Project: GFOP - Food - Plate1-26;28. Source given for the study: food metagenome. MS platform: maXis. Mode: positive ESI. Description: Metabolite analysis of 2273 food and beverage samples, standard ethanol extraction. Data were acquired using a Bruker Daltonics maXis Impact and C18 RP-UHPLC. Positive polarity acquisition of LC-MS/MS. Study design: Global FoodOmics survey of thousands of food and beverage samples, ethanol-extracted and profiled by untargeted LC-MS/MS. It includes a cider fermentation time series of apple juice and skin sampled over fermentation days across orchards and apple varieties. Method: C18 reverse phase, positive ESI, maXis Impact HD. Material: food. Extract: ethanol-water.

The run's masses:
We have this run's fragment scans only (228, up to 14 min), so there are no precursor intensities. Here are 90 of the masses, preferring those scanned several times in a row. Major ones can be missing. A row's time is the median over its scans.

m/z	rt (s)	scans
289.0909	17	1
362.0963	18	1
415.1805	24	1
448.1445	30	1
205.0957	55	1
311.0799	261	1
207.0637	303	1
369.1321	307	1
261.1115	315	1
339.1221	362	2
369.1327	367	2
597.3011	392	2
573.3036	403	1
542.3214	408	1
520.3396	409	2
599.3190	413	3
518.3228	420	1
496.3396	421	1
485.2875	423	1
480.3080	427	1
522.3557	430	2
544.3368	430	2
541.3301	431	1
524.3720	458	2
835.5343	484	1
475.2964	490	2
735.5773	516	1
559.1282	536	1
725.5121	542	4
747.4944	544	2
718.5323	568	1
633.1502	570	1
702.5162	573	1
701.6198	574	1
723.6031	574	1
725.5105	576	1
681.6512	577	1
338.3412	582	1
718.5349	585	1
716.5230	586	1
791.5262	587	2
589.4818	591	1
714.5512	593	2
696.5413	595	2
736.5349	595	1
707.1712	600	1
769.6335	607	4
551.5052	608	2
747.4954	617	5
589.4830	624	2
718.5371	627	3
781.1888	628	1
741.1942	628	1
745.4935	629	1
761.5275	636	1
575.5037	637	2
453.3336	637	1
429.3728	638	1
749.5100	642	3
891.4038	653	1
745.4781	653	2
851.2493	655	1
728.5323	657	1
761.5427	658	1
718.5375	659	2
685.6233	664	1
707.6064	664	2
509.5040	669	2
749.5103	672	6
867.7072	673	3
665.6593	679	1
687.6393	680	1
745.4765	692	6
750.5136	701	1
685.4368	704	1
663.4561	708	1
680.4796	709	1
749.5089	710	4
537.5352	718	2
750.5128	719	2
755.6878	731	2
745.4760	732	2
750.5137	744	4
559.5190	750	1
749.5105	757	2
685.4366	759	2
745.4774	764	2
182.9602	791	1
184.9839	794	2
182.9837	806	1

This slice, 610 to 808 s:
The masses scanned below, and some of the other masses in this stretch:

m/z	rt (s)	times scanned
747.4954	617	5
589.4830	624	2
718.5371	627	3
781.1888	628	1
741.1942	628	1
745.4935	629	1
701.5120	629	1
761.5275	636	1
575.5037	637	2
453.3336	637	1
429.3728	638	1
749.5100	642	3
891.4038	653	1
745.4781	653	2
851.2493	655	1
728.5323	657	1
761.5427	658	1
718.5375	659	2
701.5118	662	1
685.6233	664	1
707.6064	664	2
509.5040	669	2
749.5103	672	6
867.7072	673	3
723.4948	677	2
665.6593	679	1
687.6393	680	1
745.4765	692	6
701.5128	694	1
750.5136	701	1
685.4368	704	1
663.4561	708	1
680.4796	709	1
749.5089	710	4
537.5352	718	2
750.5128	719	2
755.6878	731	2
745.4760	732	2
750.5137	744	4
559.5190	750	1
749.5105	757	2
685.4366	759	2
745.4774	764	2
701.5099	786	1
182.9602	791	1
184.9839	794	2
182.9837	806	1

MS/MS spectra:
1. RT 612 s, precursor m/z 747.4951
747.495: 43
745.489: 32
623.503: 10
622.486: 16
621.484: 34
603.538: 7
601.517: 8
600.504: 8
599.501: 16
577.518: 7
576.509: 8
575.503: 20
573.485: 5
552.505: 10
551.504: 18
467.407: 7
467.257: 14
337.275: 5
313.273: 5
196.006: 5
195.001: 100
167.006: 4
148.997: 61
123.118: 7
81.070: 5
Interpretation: Likely formula C41H73O8P ([M+Na]+, ion C41H73NaO8P+). Confidence 0.75.
Candidates for C41H73O8P [M+Na]+, with the chance of each: CCCCCC=CCC=CCCCCCCCC(=O)OCC(COP(=O)(O)OCC)OC(=O)CCCCCCCC=CCC=CCCCCC, p=26%; CCCCCC=CCC=CCC=CCC=CCCCC(=O)OC(COC(=O)CCCCCCCCCCCCCCC)COP(=O)(O)OCC, p=11%; CCCCC=CCC=CCCCCCCCC(=O)OCC(COP(=O)(O)OCC)OC(=O)CCCCCCCC=CCC=CCCCCCC, p=7%; CCCCC=CCCCCCCCC(=O)OCC(COP(=O)(O)OCC)OC(=O)CCCCCCCCC=CCC=CCC=CCCCCC, p=3%; none of these, p=53%
Peaks: 81.070 C6H9+; 148.997 C2H7NaO4P+; 167.006 C2H9NaO5P+; 195.001 C3H9NaO6P+; 313.273 C19H37O3+; 573.485 C37H65O4+; 577.518 C37H69O4+; 601.517 C39H69O4+

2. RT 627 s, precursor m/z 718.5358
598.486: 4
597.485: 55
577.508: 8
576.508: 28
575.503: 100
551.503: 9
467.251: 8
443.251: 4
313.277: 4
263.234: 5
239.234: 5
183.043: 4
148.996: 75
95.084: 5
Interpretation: The ion is C39H77NO8P+.

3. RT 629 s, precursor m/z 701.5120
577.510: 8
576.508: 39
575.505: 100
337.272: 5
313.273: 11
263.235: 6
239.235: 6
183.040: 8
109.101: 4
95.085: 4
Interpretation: The ion is C39H74O8P+.

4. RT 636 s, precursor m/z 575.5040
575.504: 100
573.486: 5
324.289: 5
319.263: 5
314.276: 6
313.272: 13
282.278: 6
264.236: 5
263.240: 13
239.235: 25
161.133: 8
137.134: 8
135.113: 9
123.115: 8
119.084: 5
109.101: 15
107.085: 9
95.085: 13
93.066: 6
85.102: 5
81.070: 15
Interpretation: Fragments with one fitting formula: 123.115 C9H15+, 109.101 C8H13+, 107.085 C8H11+, 95.085 C7H11+, 81.070 C6H9+.

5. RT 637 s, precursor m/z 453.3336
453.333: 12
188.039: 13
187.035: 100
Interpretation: Tentative composition C28H46NaO3+. Confidence 0.58.
Candidates for C28H46O3 [M+Na]+, with the chance of each: Cc1c(O)cc2c(c1C=O)OC(C)(CCCC(C)CCCC(C)CCCC(C)C)CC2, p=11%; Cc1cc(O)c(C=O)c2c1OC(C)(CCCC(C)CCCC(C)CCCC(C)C)CC2, p=10%; CC(=O)c1c(O)ccc2c1OC(C)(CCCC(C)CCCC(C)CCCC(C)C)CC2, p=6%; CC(=O)c1cc2c(cc1O)OC(C)(CCCC(C)CCCC(C)CCCC(C)C)CC2, p=4%; none of these, p=69%
Peaks: 187.035 C9H8NaO3+; 453.333 C28H46NaO3+ precursor

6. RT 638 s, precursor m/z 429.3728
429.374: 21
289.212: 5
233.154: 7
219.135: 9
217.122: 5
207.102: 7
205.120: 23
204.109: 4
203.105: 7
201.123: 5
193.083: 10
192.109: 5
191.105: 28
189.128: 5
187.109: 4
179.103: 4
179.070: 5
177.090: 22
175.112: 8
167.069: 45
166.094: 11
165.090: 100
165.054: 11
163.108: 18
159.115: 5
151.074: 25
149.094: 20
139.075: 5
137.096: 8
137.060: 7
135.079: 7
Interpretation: Tentative composition C29H49O2+. Confidence 0.58.
Peaks: 135.079 C9H11O+; 137.096 C9H13O+; 139.075 C8H11O2+; 149.094 C10H13O+; 151.074 C9H11O2+; 159.115 C12H15+; 165.090 C10H13O2+; 177.090 C11H13O2+; 187.109 C13H15O+; 191.105 C12H15O2+; 203.105 C13H15O2+; 205.120 C13H17O2+; 217.122 C14H17O2+; 219.135 C14H19O2+; 289.212 C19H29O2+; 429.374 C29H49O2+ precursor

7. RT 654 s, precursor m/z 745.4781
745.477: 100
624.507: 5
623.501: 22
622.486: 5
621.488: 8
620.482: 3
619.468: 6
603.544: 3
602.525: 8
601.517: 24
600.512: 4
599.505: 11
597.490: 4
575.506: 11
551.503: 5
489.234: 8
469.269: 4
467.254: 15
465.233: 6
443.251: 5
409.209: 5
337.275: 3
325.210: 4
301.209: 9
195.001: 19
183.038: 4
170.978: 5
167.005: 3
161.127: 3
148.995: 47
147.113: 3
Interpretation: Likely formula C41H71O8P ([M+Na]+, ion C41H71NaO8P+). Confidence 0.88. Class: Glycerophospholipids. A better scan would help confirm this.
Peaks: 148.995 C2H7NaO4P+; 195.001 C3H9NaO6P+; 467.254 C25H40O6P+; 489.234 C25H39NaO6P+; 551.503 C35H67O4+; 601.517 C39H69O4+; 602.525 C39H70O4+•; 622.486 C39H67NaO4+•; 745.477 C41H71NaO8P+ precursor

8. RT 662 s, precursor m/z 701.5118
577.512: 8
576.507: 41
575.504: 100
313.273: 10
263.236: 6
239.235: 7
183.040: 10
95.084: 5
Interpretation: The ion is C39H74O8P+.

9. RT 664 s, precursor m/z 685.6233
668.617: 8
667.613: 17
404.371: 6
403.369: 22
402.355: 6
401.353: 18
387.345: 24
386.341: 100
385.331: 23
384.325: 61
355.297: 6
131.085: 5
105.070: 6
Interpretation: Tentative composition C44H81N2O3+. Confidence 0.59.
Candidates for C44H80N2O3 [M+H]+, with the chance of each: CCCCCCCCCCCCCCCCCC(=O)NCc1cccc(CNC(=O)CCCCCCCCCCC(O)CCCCCC)c1, p=26%; none of these, p=74%
Peaks: 105.070 C8H9+; 131.085 C10H11+; 355.297 C25H39O+; 384.325 C26H42NO+; 386.341 C26H44NO+; 667.613 C44H79N2O2+ loss of H2O

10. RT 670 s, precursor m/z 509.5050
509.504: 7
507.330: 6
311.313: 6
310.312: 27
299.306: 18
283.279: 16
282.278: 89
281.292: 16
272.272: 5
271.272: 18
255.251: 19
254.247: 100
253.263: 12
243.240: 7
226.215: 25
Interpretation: [M+H]+ of C32H64N2O2; a weak lead is N-[2-(tetradecanoylamino)ethyl]hexadecanamide, CCCCCCCCCCCCCCCC(=O)NCCNC(=O)CCCCCCCCCCCCC or something close to it. Confidence 0.50. Class: Fatty Acyls.
Peaks: 226.215 C14H28NO+; 243.240 C14H31N2O+; 253.263 C16H33N2+; 254.247 C16H32NO+; 271.272 C16H35N2O+; 281.292 C18H37N2+; 282.278 C18H36NO+; 509.504 C32H65N2O2+ precursor

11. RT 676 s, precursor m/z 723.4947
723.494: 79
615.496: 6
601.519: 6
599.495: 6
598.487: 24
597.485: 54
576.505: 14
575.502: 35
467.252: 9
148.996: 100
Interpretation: Candidate ion formulas, none certain: C39H73NaO8P+, score 0.08.

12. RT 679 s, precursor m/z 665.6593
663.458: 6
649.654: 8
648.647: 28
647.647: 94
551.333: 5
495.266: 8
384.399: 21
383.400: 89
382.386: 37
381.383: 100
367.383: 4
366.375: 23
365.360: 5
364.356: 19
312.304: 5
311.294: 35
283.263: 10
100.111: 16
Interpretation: Likely formula C42H84N2O3 ([M+H]+, ion C42H85N2O3+).

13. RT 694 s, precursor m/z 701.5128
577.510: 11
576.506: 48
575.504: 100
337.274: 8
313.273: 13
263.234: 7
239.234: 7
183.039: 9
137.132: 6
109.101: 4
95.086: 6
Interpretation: The ion is C39H74O8P+.

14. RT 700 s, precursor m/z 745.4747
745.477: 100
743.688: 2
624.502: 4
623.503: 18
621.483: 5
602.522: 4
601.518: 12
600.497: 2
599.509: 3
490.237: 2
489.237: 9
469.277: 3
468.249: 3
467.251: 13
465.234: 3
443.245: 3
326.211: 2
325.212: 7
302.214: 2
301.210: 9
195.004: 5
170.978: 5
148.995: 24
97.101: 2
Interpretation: Likely formula C41H71O8P ([M+Na]+, ion C41H71NaO8P+). A better scan would help confirm this. Confidence 0.70.
Candidates for C41H71O8P [M+Na]+, with the chance of each: CCC=CCC=CCC=CCCCCCCCC(=O)OC(COC(=O)CCCCCCCC=CCC=CCCCCC)COP(=O)(O)OCC, p=26%; none of these, p=74%
Peaks: 97.101 C7H13+; 148.995 C2H7NaO4P+; 301.210 C18H30NaO2+; 489.237 C25H39NaO6P+; 601.518 C39H69O4+; 621.483 C39H66NaO4+; 624.502 C39H69NaO4+•; 745.477 C41H71NaO8P+ precursor

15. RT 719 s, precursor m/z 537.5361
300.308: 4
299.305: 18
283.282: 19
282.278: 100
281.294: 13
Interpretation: [M+H]+ of C34H68N2O2; a weak lead is N-[2-(hexadecanoylamino)ethyl]hexadecanamide, CCCCCCCCCCCCCCCC(=O)NCCNC(=O)CCCCCCCCCCCCCCC or something close to it. Confidence 0.68. Class: Fatty Acyls.
Peaks: 281.294 C18H37N2+; 282.278 C18H36NO+; 299.305 C18H39N2O+

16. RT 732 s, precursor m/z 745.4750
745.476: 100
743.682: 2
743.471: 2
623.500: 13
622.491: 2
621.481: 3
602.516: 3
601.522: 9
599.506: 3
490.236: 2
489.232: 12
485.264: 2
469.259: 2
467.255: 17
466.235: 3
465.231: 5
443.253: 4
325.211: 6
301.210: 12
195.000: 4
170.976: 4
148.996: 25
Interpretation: Likely formula C41H71O8P ([M+Na]+, ion C41H71NaO8P+). Another ion of the same compound would help confirm this. Confidence 0.83.
Peaks: 148.996 C2H7NaO4P+; 195.000 C3H9NaO6P+; 301.210 C18H30NaO2+; 465.231 C23H39NaO6P+; 485.264 C25H42O7P+; 489.232 C25H39NaO6P+; 621.481 C39H66NaO4+; 623.500 C39H68NaO4+

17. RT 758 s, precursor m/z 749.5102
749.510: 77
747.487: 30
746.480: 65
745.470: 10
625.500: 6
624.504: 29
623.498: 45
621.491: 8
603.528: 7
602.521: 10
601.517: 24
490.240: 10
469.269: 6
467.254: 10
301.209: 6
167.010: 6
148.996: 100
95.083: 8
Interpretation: Likely formula C41H75O8P ([M+Na]+, ion C41H75NaO8P+). Confidence 0.95. Class: Glycerophospholipids.
Peaks: 148.996 C2H7NaO4P+; 467.254 C25H40O6P+; 601.517 C39H69O4+; 749.510 C41H75NaO8P+ precursor

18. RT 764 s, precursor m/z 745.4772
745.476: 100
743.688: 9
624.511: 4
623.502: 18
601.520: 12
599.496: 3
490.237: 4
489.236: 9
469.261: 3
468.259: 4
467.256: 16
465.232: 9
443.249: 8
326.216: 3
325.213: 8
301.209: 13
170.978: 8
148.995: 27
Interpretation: Likely formula C41H71O8P ([M+Na]+, ion C41H71NaO8P+). A better scan would help confirm this. Confidence 0.76.
Peaks: 148.995 C2H7NaO4P+; 301.209 C18H30NaO2+; 465.232 C23H39NaO6P+; 489.236 C25H39NaO6P+; 745.476 C41H71NaO8P+ precursor

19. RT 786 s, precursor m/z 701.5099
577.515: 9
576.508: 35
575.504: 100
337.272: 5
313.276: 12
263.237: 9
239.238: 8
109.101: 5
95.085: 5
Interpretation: The ion is C39H74O8P+.

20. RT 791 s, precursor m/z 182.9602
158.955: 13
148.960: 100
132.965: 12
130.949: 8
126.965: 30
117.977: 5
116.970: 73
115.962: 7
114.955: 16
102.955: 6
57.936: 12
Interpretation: Reads as inorganic or metal-containing ion. Confidence 0.80.

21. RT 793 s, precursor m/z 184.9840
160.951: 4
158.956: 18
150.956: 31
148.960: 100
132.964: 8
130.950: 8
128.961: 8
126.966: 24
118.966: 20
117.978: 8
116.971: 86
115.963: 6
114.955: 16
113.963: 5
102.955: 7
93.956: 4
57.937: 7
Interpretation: Reads as inorganic or metal-containing ion. Confidence 0.80.

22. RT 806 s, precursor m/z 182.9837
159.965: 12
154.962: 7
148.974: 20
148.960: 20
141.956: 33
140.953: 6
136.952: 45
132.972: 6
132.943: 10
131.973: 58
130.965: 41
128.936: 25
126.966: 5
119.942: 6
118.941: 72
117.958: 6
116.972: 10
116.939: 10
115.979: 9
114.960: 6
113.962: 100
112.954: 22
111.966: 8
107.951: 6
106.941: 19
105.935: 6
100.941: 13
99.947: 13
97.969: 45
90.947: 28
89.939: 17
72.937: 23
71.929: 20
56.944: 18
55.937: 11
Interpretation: Reads as inorganic or metal-containing ion. Confidence 0.80.

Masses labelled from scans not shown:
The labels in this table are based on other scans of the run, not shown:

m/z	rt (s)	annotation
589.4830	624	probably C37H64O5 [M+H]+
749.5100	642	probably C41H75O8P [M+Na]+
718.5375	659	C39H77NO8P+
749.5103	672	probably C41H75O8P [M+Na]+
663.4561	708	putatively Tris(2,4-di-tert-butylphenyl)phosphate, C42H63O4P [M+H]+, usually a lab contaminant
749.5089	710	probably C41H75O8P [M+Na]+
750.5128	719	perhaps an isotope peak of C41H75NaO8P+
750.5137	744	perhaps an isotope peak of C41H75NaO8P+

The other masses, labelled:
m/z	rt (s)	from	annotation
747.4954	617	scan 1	probably C41H73O8P [M+Na]+
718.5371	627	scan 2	probably C39H77NO8P+
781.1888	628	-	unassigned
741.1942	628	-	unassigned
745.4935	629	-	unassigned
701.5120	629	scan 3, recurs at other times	probably C39H74O8P+ (perhaps background, or a peak's tail)
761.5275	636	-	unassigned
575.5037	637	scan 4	unassigned
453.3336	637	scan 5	tentatively C28H46NaO3+
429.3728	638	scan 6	tentatively C29H49O2+
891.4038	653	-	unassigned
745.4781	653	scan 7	probably C41H71O8P [M+Na]+
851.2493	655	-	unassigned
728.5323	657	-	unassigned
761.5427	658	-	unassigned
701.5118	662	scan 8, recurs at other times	probably C39H74O8P+ (perhaps background, or a peak's tail)
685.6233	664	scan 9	tentatively C44H81N2O3+
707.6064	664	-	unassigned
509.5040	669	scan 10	tentatively N-[2-(tetradecanoylamino)ethyl]hexadecanamide or an isomer, C32H64N2O2 [M+H]+, usually a lab contaminant
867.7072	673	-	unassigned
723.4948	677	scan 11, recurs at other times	unassigned (perhaps background, or a peak's tail)
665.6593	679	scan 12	probably C42H84N2O3 [M+H]+
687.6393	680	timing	probably [M+Na]+ of the molecule that gives 665.6593 (C42H84N2O3)
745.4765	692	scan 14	probably C41H71O8P [M+Na]+
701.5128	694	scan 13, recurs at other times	probably C39H74O8P+ (perhaps background, or a peak's tail)
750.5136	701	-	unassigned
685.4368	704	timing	probably [M+Na]+ of the molecule that gives 663.4561 (putatively Tris(2,4-di-tert-butylphenyl)phosphate), usually a lab contaminant
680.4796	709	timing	probably [M+NH4]+ of the molecule that gives 663.4561 (putatively Tris(2,4-di-tert-butylphenyl)phosphate), usually a lab contaminant
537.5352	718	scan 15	tentatively N-[2-(hexadecanoylamino)ethyl]hexadecanamide or an isomer, C34H68N2O2 [M+H]+, usually a lab contaminant
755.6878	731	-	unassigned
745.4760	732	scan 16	probably C41H71O8P [M+Na]+
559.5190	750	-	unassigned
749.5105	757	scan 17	probably C41H75O8P [M+Na]+
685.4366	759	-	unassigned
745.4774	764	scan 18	probably C41H71O8P [M+Na]+
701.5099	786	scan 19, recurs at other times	probably C39H74O8P+ (perhaps background, or a peak's tail)
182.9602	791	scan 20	probably an inorganic or metal-containing ion
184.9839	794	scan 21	probably an inorganic or metal-containing ion
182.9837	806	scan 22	probably an inorganic or metal-containing ion

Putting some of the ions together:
- At 679 s, 2 masses probably come from one molecule, C42H84N2O3: 665.6593 [M+H]+ and 687.6393 [M+Na]+.
- At 708 s, 3 masses probably come from one molecule, putatively Tris(2,4-di-tert-butylphenyl)phosphate (C42H63O4P), usually a lab contaminant: 663.4561 [M+H]+, 685.4368 [M+Na]+ and 680.4796 [M+NH4]+.